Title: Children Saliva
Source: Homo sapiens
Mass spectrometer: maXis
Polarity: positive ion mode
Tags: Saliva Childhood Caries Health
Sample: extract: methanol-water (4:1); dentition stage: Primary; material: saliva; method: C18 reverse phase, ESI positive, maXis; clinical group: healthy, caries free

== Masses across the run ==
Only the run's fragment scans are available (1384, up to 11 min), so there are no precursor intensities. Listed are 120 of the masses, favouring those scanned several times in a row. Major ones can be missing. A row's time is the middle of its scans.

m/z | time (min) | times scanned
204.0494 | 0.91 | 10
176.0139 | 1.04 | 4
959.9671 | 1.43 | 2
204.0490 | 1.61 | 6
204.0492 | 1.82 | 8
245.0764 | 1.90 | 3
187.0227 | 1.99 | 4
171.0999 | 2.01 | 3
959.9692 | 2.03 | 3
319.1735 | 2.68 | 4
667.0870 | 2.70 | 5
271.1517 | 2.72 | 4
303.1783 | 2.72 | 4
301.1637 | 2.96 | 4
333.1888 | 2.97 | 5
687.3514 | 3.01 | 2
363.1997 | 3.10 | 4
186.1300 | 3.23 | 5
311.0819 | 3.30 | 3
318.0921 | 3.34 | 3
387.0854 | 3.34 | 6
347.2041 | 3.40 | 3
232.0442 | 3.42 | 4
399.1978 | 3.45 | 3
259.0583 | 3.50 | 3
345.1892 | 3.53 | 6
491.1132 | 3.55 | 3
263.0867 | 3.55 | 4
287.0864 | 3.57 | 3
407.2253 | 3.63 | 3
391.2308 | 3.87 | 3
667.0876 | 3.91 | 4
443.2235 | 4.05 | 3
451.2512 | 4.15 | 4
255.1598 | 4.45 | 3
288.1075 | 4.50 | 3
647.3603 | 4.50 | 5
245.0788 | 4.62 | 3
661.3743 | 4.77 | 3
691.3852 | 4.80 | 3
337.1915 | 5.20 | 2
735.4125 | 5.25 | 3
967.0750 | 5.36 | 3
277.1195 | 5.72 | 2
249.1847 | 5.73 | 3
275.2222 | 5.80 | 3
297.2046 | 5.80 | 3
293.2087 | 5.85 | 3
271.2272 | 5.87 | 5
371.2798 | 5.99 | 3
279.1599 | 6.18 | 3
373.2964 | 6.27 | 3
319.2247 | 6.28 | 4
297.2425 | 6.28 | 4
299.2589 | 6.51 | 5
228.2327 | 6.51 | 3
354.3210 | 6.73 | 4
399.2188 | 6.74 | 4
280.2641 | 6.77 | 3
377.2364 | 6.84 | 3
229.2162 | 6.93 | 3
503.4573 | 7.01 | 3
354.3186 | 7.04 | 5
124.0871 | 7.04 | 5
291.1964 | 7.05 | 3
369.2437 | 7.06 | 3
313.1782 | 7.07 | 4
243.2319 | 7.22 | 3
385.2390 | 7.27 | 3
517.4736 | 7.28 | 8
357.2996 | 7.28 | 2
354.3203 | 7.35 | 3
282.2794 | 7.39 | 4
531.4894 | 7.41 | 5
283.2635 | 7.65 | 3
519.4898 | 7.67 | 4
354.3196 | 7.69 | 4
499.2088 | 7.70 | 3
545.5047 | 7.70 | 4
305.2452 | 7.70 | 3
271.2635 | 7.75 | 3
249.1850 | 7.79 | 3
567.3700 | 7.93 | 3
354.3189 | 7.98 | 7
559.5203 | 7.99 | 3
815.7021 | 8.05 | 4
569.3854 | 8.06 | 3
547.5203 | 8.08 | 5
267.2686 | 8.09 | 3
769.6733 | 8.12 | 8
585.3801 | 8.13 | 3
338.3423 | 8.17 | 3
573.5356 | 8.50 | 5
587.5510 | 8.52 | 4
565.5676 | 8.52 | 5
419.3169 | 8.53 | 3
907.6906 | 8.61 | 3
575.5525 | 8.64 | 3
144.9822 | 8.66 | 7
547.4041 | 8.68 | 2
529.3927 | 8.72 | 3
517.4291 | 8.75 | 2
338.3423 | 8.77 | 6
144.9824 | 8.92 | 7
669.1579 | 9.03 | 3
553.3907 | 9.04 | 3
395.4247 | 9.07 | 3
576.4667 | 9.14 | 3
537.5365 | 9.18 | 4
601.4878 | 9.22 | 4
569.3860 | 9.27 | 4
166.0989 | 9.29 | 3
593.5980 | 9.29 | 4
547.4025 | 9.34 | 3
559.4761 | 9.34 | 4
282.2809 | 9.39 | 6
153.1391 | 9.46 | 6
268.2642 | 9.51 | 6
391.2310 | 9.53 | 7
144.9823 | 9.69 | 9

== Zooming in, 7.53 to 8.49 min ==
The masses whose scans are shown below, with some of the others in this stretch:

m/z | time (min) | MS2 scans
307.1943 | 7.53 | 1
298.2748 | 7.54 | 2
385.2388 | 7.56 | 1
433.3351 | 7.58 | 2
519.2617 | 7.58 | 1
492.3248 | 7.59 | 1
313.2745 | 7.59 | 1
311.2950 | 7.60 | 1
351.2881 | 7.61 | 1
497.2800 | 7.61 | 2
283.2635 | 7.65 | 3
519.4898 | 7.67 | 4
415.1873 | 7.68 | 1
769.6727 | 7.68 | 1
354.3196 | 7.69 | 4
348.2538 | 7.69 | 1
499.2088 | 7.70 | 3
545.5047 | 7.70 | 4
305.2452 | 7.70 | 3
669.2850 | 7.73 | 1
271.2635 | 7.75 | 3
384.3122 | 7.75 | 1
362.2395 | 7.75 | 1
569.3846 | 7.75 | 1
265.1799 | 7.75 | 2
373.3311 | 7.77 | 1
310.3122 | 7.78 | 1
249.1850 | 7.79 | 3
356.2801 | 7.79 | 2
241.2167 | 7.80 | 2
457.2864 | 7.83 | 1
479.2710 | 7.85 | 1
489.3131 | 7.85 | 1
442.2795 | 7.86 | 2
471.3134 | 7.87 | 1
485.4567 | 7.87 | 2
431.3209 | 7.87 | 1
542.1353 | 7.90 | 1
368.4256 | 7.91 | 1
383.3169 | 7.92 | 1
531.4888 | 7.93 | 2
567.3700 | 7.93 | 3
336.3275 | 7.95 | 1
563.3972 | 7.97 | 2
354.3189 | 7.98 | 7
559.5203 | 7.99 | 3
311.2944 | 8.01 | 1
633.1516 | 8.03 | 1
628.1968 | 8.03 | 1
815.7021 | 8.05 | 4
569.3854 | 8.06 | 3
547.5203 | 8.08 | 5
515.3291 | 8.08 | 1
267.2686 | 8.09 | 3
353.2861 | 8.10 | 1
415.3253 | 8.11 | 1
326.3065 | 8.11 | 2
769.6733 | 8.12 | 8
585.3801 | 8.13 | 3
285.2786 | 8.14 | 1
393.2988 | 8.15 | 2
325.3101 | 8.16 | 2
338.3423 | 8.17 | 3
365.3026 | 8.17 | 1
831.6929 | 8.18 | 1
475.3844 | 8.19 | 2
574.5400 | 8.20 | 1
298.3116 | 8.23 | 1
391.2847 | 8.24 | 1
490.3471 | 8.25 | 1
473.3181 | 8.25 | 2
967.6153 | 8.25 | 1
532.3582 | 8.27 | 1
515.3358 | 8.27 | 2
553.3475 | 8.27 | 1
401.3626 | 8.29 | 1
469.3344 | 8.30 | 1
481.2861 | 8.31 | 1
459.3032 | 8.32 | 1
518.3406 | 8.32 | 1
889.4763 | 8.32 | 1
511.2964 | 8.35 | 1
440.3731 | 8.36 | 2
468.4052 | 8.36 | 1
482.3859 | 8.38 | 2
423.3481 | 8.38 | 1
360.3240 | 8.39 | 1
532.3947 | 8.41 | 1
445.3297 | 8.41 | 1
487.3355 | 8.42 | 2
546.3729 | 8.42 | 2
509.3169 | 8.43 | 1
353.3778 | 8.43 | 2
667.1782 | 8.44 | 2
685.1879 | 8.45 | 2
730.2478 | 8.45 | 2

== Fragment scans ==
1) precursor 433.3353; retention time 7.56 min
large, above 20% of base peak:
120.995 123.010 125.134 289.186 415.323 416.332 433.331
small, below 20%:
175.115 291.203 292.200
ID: Mass differences fit H2O to 415.323. Formula: undetermined. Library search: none.

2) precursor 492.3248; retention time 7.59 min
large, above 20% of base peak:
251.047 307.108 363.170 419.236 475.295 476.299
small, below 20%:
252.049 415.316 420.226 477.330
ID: Tentatively bis(2,4-ditert-butylphenyl) hydrogen phosphate, CC(C)(C)c1ccc(OP(=O)(O)Oc2ccc(C(C)(C)C)cc2C(C)(C)C)c(C(C)(C)C)c1 (C28H43O4P, [M+NH4]+). Estimated probability 0.70. Likely class: Organic phosphoric acids and derivatives.
Chance of each structure for C28H43O4P [M+NH4]+:
- bis(2,4-ditert-butylphenyl) hydrogen phosphate, CC(C)(C)c1ccc(OP(=O)(O)Oc2ccc(C(C)(C)C)cc2C(C)(C)C)c(C(C)(C)C)c1 70%
- none of these 30%
Fragment ions:
- 251.047 C12H12O4P+
- 307.108 C16H20O4P+ (C12H27N lost)
- 363.170 C20H28O4P+ (C8H19N lost)
- 419.236 C24H36O4P+ (C4H11N lost)
- 475.295 C28H44O4P+ (NH3 lost)

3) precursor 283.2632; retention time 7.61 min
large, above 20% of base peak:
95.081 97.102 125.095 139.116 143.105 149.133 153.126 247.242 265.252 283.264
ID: Ion formula C18H35O2+; adduct and structure open. Some main peaks are unassigned, so the spectrum may be mixed.

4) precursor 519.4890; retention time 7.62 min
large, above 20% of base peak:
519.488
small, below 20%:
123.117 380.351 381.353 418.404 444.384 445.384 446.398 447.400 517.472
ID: Ion C33H63N2O2+, likely [M+H]+ of C33H62N2O2; structure open. Estimated probability 0.75.
Chance of each structure for C33H62N2O2 [M+H]+:
- CCCCCCCCCCCCCCCCCCCCC1CC(=O)N(C2CC(C)(C)NC(C)(C)C2)C1=O (in silico) 19%
- none of these 81%
Fragment ions:
- 123.117 C9H15+
- 380.351 C24H46NO2+ (C9H17N lost)
- 418.404 C28H52NO+ (C5H11NO lost)
- 446.398 C29H52NO2+ (C4H11N lost)
- 519.488 C33H63N2O2+ precursor

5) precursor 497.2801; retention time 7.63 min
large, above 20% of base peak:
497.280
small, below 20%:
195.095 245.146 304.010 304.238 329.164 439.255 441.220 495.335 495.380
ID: Appears at about the same time as scan 2, and together they fit one molecule, C28H43O4P, as [M+NH4]+ there and [M+Na]+ here. That would make the ion C28H43NaO4P+.

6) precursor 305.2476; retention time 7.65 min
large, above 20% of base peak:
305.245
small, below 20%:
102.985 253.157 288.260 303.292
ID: Ion formula C18H34NaO2+; adduct and structure open. Another ion of the same compound would help confirm this.

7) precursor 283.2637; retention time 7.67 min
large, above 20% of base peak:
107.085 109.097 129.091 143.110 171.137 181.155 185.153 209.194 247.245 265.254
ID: Ion formula C18H35O2+; adduct and structure open.

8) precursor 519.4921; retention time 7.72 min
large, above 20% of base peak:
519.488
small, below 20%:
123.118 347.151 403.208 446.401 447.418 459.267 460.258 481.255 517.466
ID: Ion formula probably C33H63N2O2+. A better scan would help confirm this.

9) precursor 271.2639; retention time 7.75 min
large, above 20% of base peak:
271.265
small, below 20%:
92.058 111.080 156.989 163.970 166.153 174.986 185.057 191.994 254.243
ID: Ion formula probably C17H35O2+.

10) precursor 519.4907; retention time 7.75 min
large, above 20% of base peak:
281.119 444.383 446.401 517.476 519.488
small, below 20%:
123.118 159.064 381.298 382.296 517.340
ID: Ion formula probably C33H63N2O2+. A better scan would help confirm this.

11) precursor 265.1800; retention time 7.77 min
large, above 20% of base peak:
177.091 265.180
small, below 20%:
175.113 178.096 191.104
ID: Ion formula probably C16H25O3+. A better scan would help confirm this. Estimated probability 0.71.
Fragment ions:
- 177.091 C11H13O2+ (C5H12O lost)
- 265.180 C16H25O3+ precursor

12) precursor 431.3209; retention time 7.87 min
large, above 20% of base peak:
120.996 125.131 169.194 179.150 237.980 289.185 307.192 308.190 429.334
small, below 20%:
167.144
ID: By mass alone: 169.194 C12H25+, 125.131 C9H17+. Formula: undetermined. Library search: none.

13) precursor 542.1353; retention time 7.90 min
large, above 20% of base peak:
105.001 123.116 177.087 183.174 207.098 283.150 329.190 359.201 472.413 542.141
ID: By mass alone: 123.116 C9H15+. Formula: undetermined. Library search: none.

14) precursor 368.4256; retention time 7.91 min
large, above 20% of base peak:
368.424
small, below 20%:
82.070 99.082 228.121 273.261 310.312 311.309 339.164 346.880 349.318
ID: Ion formula probably C25H54N+.

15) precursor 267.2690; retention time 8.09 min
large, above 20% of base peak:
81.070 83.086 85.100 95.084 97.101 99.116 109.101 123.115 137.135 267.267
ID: Ion C18H35O+, likely [M+H]+ of C18H34O; structure open. A better scan would help confirm this. Estimated probability 0.75.
Fragment ions:
- 81.070 C6H9+ (C12H26O lost)
- 83.086 C6H11+ (C12H24O lost)
- 85.100 C6H13+ (C12H22O lost)
- 97.101 C7H13+ (C11H22O lost)
- 99.116 C7H15+ (C11H20O lost)
- 109.101 C8H13+ (C10H22O lost)
- 267.267 C18H35O+ precursor

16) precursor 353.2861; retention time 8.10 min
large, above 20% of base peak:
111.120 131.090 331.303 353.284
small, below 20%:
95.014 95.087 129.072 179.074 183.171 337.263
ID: Formula: undetermined. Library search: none.

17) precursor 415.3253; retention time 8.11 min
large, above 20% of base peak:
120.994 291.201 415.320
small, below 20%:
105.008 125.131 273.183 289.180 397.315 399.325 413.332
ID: Mass differences fit H2O to 397.315. Formula: undetermined. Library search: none.

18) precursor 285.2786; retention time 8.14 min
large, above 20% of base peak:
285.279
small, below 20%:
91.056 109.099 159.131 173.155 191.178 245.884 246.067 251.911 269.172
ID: Ion formula C18H37O2+; adduct and structure open. A better scan would help confirm this. Some main peaks are unassigned, so the spectrum may be mixed.

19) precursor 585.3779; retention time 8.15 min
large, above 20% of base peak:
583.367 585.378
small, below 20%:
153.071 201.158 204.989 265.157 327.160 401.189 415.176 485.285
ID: Ion formula probably C33H54NaO7+. Another ion of the same compound would help confirm this.

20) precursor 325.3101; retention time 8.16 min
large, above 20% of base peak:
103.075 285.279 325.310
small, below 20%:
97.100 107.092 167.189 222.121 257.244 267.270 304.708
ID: Ion formula probably C21H41O2+.

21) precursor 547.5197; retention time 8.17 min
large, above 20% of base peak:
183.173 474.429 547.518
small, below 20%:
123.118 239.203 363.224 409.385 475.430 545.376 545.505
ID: Ion formula probably C35H67N2O2+. A better scan would help confirm this.

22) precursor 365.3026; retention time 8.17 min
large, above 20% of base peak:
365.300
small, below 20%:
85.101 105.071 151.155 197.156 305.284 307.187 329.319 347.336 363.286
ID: By mass alone: 105.071 C8H9+, 85.101 C6H13+. Formula: undetermined. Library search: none.

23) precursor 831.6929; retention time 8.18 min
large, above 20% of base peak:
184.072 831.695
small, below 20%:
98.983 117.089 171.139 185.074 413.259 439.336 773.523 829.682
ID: Ion formula probably C47H96N2O7P+.
Fragment ions:
- 98.983 H4O4P+
- 184.072 C5H15NO4P+
- 831.695 C47H96N2O7P+ precursor

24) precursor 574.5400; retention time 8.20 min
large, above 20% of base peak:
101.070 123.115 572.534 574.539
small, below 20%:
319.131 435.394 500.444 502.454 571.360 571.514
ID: By mass alone: 101.070 C4H9N2O+. Formula: undetermined. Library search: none.

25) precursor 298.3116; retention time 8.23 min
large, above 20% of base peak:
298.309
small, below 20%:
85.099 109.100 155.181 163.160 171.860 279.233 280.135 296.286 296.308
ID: Ion formula C19H40NO+; adduct and structure open. A better scan would help confirm this.

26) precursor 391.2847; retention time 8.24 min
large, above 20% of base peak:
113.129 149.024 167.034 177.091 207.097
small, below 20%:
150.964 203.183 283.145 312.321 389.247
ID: Ion C24H39O4+, likely [M+H]+ of C24H38O4; structure open. Some main peaks are unassigned, so the spectrum may be mixed.

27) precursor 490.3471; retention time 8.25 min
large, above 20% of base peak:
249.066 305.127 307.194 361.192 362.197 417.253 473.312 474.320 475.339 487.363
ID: Ion formula probably C31H44N3O2+. A better scan would help confirm this.

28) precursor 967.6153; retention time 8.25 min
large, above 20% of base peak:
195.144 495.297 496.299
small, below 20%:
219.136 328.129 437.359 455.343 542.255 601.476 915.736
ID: Ion C58H90NaO6P2+, likely [2M+Na]+ of C29H45O3P; structure open. Estimated probability 0.82. Likely class: Benzene and substituted derivatives. Another ion of the same compound would help confirm this.
Fragment ions:
- 219.136 C12H20NaO2+

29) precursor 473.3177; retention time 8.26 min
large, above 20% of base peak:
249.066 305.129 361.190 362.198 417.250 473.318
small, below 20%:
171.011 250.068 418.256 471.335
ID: Elutes with scan 28, and together they fit one molecule, C29H45O3P, as [2M+Na]+ there and [M+H]+ here. So this ion is probably C29H46O3P+.
Chance of each structure for C29H45O3P [M+H]+:
- CC(C)(C)c1ccc(OP(C)(=O)Oc2ccc(C(C)(C)C)cc2C(C)(C)C)c(C(C)(C)C)c1 22%
- bis(2,4-ditert-butylphenyl) methyl phosphite, COP(Oc1ccc(C(C)(C)C)cc1C(C)(C)C)Oc1ccc(C(C)(C)C)cc1C(C)(C)C 12%
- Cc1cc(C(C)(C)C)c(OP(O)Oc2ccc(C(C)(C)C)cc2C(C)(C)C)c(C(C)(C)C)c1 10%
- none of these 56%
Fragment ions:
- 249.066 C13H14O3P+
- 305.129 C17H22O3P+ (C12H24 lost)
- 361.190 C21H30O3P+ (C8H16 lost)
- 362.198 C21H31O3P+•
- 473.318 C29H46O3P+ precursor

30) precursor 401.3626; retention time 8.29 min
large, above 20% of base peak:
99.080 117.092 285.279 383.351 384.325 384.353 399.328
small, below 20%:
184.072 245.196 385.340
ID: Ion formula C24H49O4+; adduct and structure open.

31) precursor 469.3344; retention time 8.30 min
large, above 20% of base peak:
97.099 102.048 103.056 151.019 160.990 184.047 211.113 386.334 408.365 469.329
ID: Ion formula probably C30H45O4+. This spectrum alone may not be enough to confirm it. Some main peaks are unassigned, so the spectrum may be mixed.

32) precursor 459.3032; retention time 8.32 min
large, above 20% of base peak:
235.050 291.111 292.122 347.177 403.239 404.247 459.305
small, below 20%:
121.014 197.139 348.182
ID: Tentatively bis(2,4-ditert-butylphenyl) hydrogen phosphite, CC(C)(C)c1ccc(OP(O)Oc2ccc(C(C)(C)C)cc2C(C)(C)C)c(C(C)(C)C)c1 (C28H43O3P, [M+H]+). Estimated probability 0.51. Likely class: Benzene and substituted derivatives.
Chance of each structure for C28H43O3P [M+H]+:
- bis(2,4-ditert-butylphenyl) hydrogen phosphite, CC(C)(C)c1ccc(OP(O)Oc2ccc(C(C)(C)C)cc2C(C)(C)C)c(C(C)(C)C)c1 51%
- bis(2,6-ditert-butylphenyl) hydrogen phosphite, CC(C)(C)c1cccc(C(C)(C)C)c1OP(O)Oc1c(C(C)(C)C)cccc1C(C)(C)C 3%
- none of these 46%
Fragment ions:
- 235.050 C12H12O3P+
- 292.122 C16H21O3P+•
- 347.177 C20H28O3P+ (C8H16 lost)
- 403.239 C24H36O3P+ (C4H8 lost)
- 404.247 C24H37O3P+•
- 459.305 C28H44O3P+ precursor

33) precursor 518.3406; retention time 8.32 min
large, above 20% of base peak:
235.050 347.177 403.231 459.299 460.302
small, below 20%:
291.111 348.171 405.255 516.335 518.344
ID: Ion formula probably C30H49NO4P+. A better scan would help confirm this. Estimated probability 0.73.
Chance of each structure for C30H45O4P [M+NH4]+:
- CC(=O)OP(Oc1ccc(C(C)(C)C)cc1C(C)(C)C)Oc1ccc(C(C)(C)C)cc1C(C)(C)C (in silico) 12%
- none of these 88%
Fragment ions:
- 347.177 C20H28O3P+ (C10H21NO lost)
- 348.171 C19H27NO3P+ (C11H22O lost)
- 405.255 C24H38O3P+ (C6H11NO lost)
- 459.299 C28H44O3P+ (C2H5NO lost)
- 518.344 C30H49NO4P+ precursor

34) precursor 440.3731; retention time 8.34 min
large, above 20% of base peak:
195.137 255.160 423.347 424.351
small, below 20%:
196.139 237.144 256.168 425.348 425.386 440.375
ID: Ion C26H50NO4+, likely [M+NH4]+ of C26H46O4; structure open. Estimated probability 0.88. Likely class: Fatty Acyls.
Fragment ions:
- 195.137 C12H19O2+
- 255.160 C14H23O4+ (C12H27N lost)
- 423.347 C26H47O4+ (NH3 lost)
- 440.375 C26H50NO4+ precursor

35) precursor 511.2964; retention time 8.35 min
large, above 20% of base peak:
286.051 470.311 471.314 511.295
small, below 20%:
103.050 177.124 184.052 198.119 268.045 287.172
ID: Ion formula probably C29H45NaO4P+. Another ion of the same compound would help confirm this.

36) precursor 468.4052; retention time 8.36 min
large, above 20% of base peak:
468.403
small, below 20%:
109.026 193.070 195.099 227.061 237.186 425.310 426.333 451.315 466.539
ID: Ion formula probably C28H54NO4+. A better scan would help confirm this.

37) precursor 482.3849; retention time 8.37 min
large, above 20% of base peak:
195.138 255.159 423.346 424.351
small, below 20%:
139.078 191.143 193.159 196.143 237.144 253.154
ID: Ion formula probably C28H52NO5+. Estimated probability 0.77.
Fragment ions:
- 191.143 C13H19O+
- 193.159 C13H21O+
- 195.138 C12H19O2+
- 255.159 C14H23O4+
- 423.346 C26H47O4+ (C2H5NO lost)

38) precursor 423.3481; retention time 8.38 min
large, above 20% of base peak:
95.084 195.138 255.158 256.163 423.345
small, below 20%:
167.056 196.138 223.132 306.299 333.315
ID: Comes out with scan 34, and together they fit one molecule, C26H46O4, as [M+NH4]+ there and [M+H]+ here. The ion is then C26H47O4+.
Fragment ions:
- 195.138 C12H19O2+
- 223.132 C13H19O3+
- 255.158 C14H23O4+ (C12H24 lost)
- 333.315 C23H41O+ (C3H6O3 lost)
- 423.345 C26H47O4+ precursor

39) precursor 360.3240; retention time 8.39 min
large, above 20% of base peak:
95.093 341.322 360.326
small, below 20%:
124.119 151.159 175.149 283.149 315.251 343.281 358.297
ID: Ion formula probably C24H42NO+. A better scan would help confirm this.

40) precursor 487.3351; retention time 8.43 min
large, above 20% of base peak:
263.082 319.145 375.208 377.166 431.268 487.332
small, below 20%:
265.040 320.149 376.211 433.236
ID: Ion C30H48O3P+, likely [M+H]+ of C30H47O3P; structure open. Estimated probability 0.77. Likely class: Benzene and substituted derivatives.
Chance of each structure for C30H47O3P [M+H]+:
- CCP(=O)(Oc1ccc(C(C)(C)C)cc1C(C)(C)C)Oc1ccc(C(C)(C)C)cc1C(C)(C)C (in silico) 13%
- bis(2,4-ditert-butylphenyl) ethyl phosphite, CCOP(Oc1ccc(C(C)(C)C)cc1C(C)(C)C)Oc1ccc(C(C)(C)C)cc1C(C)(C)C 6%
- bis(2,4-ditert-butyl-6-methylphenyl) hydrogen phosphite, Cc1cc(C(C)(C)C)cc(C(C)(C)C)c1OP(O)Oc1c(C)cc(C(C)(C)C)cc1C(C)(C)C 4%
- none of these 77%
Fragment ions:
- 263.082 C14H16O3P+
- 319.145 C18H24O3P+ (C12H24 lost)
- 375.208 C22H32O3P+ (C8H16 lost)
- 431.268 C26H40O3P+ (C4H8 lost)
- 487.332 C30H48O3P+ precursor

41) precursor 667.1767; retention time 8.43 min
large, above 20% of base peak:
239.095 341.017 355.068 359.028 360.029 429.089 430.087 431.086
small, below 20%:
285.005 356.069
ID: Likely siloxane background ion. Estimated probability 0.95.

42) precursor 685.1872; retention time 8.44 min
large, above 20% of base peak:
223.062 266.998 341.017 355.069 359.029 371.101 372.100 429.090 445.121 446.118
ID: Likely siloxane background ion. Estimated probability 0.95.

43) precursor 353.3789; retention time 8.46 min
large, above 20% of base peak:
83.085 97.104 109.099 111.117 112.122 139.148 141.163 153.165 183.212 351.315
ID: Ion formula probably C24H49O+.

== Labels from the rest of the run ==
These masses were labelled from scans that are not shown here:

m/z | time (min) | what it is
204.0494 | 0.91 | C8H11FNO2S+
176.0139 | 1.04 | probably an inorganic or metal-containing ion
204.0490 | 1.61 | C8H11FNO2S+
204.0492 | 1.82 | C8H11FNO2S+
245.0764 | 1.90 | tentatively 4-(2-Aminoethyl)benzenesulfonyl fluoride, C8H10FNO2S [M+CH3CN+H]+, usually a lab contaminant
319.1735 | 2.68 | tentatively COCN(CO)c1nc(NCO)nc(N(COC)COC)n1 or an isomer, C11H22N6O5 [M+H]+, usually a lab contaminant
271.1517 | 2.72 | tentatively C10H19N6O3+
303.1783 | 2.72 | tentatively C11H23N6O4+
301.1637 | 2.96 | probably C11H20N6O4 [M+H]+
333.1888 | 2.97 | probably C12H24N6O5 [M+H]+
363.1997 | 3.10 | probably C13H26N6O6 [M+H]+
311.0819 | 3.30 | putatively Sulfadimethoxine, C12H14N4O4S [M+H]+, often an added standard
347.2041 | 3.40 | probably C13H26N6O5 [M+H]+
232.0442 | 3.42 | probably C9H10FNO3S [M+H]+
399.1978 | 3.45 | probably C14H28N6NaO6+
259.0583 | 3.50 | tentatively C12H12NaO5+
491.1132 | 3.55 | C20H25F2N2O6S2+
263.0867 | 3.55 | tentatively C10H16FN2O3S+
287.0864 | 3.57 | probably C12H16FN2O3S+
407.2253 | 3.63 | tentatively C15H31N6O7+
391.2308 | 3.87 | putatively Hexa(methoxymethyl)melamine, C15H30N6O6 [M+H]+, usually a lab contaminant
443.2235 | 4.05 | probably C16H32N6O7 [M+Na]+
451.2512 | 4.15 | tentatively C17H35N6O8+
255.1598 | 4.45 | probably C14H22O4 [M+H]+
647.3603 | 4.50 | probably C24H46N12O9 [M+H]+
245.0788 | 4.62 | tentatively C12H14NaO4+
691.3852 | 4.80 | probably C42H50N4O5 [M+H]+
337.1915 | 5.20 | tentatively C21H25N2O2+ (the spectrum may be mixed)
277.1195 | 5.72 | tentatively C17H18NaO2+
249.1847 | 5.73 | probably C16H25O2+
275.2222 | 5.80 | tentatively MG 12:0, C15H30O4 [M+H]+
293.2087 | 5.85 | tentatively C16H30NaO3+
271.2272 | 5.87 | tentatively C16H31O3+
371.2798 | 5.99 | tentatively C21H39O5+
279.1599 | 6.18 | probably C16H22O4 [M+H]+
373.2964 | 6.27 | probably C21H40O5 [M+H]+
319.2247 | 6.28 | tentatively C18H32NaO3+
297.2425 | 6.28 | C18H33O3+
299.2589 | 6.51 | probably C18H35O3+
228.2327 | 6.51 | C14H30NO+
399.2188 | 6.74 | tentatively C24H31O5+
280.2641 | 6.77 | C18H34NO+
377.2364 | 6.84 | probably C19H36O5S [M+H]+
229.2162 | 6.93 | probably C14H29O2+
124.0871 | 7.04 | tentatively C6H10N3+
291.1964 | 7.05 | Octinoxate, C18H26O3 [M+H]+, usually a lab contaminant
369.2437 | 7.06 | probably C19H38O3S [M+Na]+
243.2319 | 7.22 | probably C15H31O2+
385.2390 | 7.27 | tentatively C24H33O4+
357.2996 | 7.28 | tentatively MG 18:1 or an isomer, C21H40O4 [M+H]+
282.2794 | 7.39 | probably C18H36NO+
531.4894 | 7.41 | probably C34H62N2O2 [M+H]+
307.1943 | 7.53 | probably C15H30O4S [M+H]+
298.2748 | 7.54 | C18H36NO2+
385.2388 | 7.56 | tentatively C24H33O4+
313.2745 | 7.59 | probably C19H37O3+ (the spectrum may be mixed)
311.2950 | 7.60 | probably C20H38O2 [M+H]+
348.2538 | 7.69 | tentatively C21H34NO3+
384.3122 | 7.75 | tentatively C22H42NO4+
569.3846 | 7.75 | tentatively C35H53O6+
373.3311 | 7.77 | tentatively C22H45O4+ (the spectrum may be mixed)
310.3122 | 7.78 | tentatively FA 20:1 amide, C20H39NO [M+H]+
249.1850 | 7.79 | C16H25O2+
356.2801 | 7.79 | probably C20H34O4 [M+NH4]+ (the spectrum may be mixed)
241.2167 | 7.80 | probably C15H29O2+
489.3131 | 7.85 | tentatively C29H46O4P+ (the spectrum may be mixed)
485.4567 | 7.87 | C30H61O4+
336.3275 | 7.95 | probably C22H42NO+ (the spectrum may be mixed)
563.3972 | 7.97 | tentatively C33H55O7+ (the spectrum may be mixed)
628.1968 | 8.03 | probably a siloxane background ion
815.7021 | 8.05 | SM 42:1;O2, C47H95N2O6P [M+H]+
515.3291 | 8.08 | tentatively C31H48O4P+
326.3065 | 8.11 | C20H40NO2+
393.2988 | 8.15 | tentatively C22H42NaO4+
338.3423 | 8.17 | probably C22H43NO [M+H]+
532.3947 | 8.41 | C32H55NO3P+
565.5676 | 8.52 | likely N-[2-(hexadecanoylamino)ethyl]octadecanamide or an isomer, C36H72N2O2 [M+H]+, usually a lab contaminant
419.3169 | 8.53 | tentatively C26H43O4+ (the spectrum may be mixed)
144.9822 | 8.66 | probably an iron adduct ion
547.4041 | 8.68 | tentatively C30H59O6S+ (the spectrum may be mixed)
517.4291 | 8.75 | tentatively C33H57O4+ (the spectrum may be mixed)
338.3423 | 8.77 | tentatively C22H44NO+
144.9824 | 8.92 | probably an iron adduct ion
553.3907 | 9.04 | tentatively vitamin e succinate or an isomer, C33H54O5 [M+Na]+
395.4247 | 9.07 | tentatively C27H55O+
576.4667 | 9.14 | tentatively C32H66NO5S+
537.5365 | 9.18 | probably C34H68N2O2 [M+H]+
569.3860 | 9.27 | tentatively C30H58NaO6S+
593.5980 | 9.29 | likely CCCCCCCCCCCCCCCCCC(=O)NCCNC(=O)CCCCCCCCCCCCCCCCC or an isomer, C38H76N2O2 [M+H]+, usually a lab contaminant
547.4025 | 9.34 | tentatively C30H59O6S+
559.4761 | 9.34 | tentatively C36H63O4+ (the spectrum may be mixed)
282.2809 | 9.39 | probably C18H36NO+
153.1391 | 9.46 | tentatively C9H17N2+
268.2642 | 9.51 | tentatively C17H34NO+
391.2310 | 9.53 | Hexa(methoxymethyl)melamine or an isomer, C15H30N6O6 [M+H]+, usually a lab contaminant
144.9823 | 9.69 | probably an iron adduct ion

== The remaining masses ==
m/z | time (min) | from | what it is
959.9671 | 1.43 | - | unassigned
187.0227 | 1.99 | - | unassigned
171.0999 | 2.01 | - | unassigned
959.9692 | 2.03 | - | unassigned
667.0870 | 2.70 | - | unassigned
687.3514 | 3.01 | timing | probably [2M+Na]+ of the molecule that gives 333.1888 (C12H24N6O5)
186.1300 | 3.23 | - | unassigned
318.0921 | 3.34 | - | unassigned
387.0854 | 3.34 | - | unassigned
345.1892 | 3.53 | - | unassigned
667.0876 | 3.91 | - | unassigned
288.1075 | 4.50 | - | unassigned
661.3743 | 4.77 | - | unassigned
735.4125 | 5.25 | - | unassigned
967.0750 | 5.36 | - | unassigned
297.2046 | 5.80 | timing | probably [M+Na]+ of the molecule that gives 275.2222 (tentatively MG 12:0)
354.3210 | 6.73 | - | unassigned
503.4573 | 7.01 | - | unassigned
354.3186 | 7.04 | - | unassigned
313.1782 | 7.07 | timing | probably [M+Na]+ of the molecule that gives 291.1964 (Octinoxate), usually a lab contaminant
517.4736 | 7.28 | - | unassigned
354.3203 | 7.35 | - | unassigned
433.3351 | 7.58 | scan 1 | unassigned
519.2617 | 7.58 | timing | probably [M+2Na-H]+ of the molecule that gives 492.3248 (C28H43O4P), usually a lab contaminant
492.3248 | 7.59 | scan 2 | tentatively bis(2,4-ditert-butylphenyl) hydrogen phosphate, C28H43O4P [M+NH4]+, usually a lab contaminant
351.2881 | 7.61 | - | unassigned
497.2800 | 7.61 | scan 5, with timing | probably [M+Na]+ of the molecule that gives 492.3248 (C28H43O4P), usually a lab contaminant
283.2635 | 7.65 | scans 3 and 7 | probably C18H35O2+ (the spectrum may be mixed)
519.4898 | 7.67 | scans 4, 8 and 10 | probably C33H62N2O2 [M+H]+
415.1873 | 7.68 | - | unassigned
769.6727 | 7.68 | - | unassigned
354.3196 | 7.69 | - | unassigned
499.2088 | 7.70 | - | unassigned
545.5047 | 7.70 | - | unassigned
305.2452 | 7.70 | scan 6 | probably C18H34NaO2+
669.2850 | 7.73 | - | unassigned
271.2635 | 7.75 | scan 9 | tentatively C17H35O2+
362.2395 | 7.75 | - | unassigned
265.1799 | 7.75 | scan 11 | tentatively C16H25O3+
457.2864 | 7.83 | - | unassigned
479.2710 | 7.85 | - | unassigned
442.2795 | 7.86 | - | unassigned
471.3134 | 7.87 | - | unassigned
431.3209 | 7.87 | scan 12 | unassigned
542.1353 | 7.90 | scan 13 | unassigned
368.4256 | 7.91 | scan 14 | tentatively C25H54N+
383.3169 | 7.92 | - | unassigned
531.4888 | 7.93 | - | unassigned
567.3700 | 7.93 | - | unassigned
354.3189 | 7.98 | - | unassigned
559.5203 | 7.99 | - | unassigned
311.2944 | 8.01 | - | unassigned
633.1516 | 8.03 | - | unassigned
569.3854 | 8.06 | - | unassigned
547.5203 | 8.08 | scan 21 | tentatively C35H67N2O2+
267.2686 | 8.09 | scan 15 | probably C18H34O [M+H]+
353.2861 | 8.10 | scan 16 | unassigned
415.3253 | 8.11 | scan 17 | unassigned
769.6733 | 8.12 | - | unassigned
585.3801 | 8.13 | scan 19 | tentatively C33H54NaO7+
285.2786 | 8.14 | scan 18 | probably C18H37O2+ (the spectrum may be mixed)
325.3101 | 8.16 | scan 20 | tentatively C21H41O2+
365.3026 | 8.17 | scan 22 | unassigned
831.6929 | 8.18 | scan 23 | tentatively C47H96N2O7P+
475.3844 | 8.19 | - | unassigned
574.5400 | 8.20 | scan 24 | unassigned
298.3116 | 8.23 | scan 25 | probably C19H40NO+
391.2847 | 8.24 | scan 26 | probably C24H38O4 [M+H]+ (the spectrum may be mixed)
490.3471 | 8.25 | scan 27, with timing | tentatively C31H44N3O2+, though it may just be [M+NH4]+ of the molecule that gives 473.3181 (C29H45O3P)
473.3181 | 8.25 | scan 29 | probably C29H45O3P [M+H]+
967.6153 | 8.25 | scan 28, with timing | probably [2M+Na]+ of the molecule that gives 473.3181 (C29H45O3P)
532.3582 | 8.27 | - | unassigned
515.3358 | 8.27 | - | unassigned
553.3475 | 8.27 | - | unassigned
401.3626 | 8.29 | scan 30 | probably C24H49O4+
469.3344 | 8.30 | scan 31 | tentatively C30H45O4+ (the spectrum may be mixed)
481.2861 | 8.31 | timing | probably [M+Na]+ of the molecule that gives 459.3032 (C28H43O3P), usually a lab contaminant
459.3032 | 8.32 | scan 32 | tentatively bis(2,4-ditert-butylphenyl) hydrogen phosphite, C28H43O3P [M+H]+, usually a lab contaminant
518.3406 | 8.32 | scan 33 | tentatively C30H49NO4P+
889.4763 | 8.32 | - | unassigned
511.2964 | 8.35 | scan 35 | tentatively C29H45NaO4P+
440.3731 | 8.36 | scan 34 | probably C26H46O4 [M+NH4]+
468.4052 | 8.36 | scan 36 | tentatively C28H54NO4+
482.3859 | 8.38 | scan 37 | tentatively C28H52NO5+
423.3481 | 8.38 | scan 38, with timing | probably [M+H]+ of the molecule that gives 440.3731 (C26H46O4)
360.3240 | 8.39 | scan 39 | tentatively C24H42NO+
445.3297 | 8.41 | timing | probably [M+Na]+ of the molecule that gives 440.3731 (C26H46O4)
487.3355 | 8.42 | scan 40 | probably C30H47O3P [M+H]+
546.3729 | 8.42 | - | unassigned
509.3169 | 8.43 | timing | probably [M+Na]+ of the molecule that gives 487.3355 (C30H47O3P)
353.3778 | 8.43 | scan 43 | tentatively C24H49O+
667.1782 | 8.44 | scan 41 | probably a siloxane background ion
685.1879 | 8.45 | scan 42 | probably a siloxane background ion
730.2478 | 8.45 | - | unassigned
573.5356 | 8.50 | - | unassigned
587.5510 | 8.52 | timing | probably [M+Na]+ of the molecule that gives 565.5676 (likely N-[2-(hexadecanoylamino)ethyl]octadecanamide or an isomer), usually a lab contaminant
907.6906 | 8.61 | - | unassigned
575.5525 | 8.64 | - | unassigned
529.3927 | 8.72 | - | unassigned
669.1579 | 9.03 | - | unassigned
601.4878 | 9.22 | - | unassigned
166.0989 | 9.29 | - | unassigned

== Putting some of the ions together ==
- At 2.97 min, 2 masses probably come from one molecule, C12H24N6O5: 333.1888 [M+H]+ and 687.3514 [2M+Na]+.
- At 5.80 min, 2 masses probably come from one molecule, tentatively MG 12:0 (C15H30O4): 275.2222 [M+H]+ and 297.2046 [M+Na]+.
- At 7.05 min, 2 masses probably come from one molecule, Octinoxate (C18H26O3), usually a lab contaminant: 291.1964 [M+H]+ and 313.1782 [M+Na]+.
- At 7.59 min, 3 masses probably come from one molecule, tentatively bis(2,4-ditert-butylphenyl) hydrogen phosphate (C28H43O4P), usually a lab contaminant: 492.3248 [M+NH4]+, 497.2800 [M+Na]+ and 519.2617 [M+2Na-H]+.
- At 8.25 min, 2 masses probably come from one molecule, C29H45O3P: 473.3181 [M+H]+ and 967.6153 [2M+Na]+.
- At 8.32 min, 2 masses probably come from one molecule, tentatively bis(2,4-ditert-butylphenyl) hydrogen phosphite (C28H43O3P), usually a lab contaminant: 459.3032 [M+H]+ and 481.2861 [M+Na]+.
- At 8.36 min, 3 masses probably come from one molecule, C26H46O4: 440.3731 [M+NH4]+, 423.3481 [M+H]+ and 445.3297 [M+Na]+.
- At 8.42 min, 2 masses probably come from one molecule, C30H47O3P: 487.3355 [M+H]+ and 509.3169 [M+Na]+.
- At 8.52 min, 2 masses probably come from one molecule, likely N-[2-(hexadecanoylamino)ethyl]octadecanamide or an isomer (C36H72N2O2), usually a lab contaminant: 565.5676 [M+H]+ and 587.5510 [M+Na]+.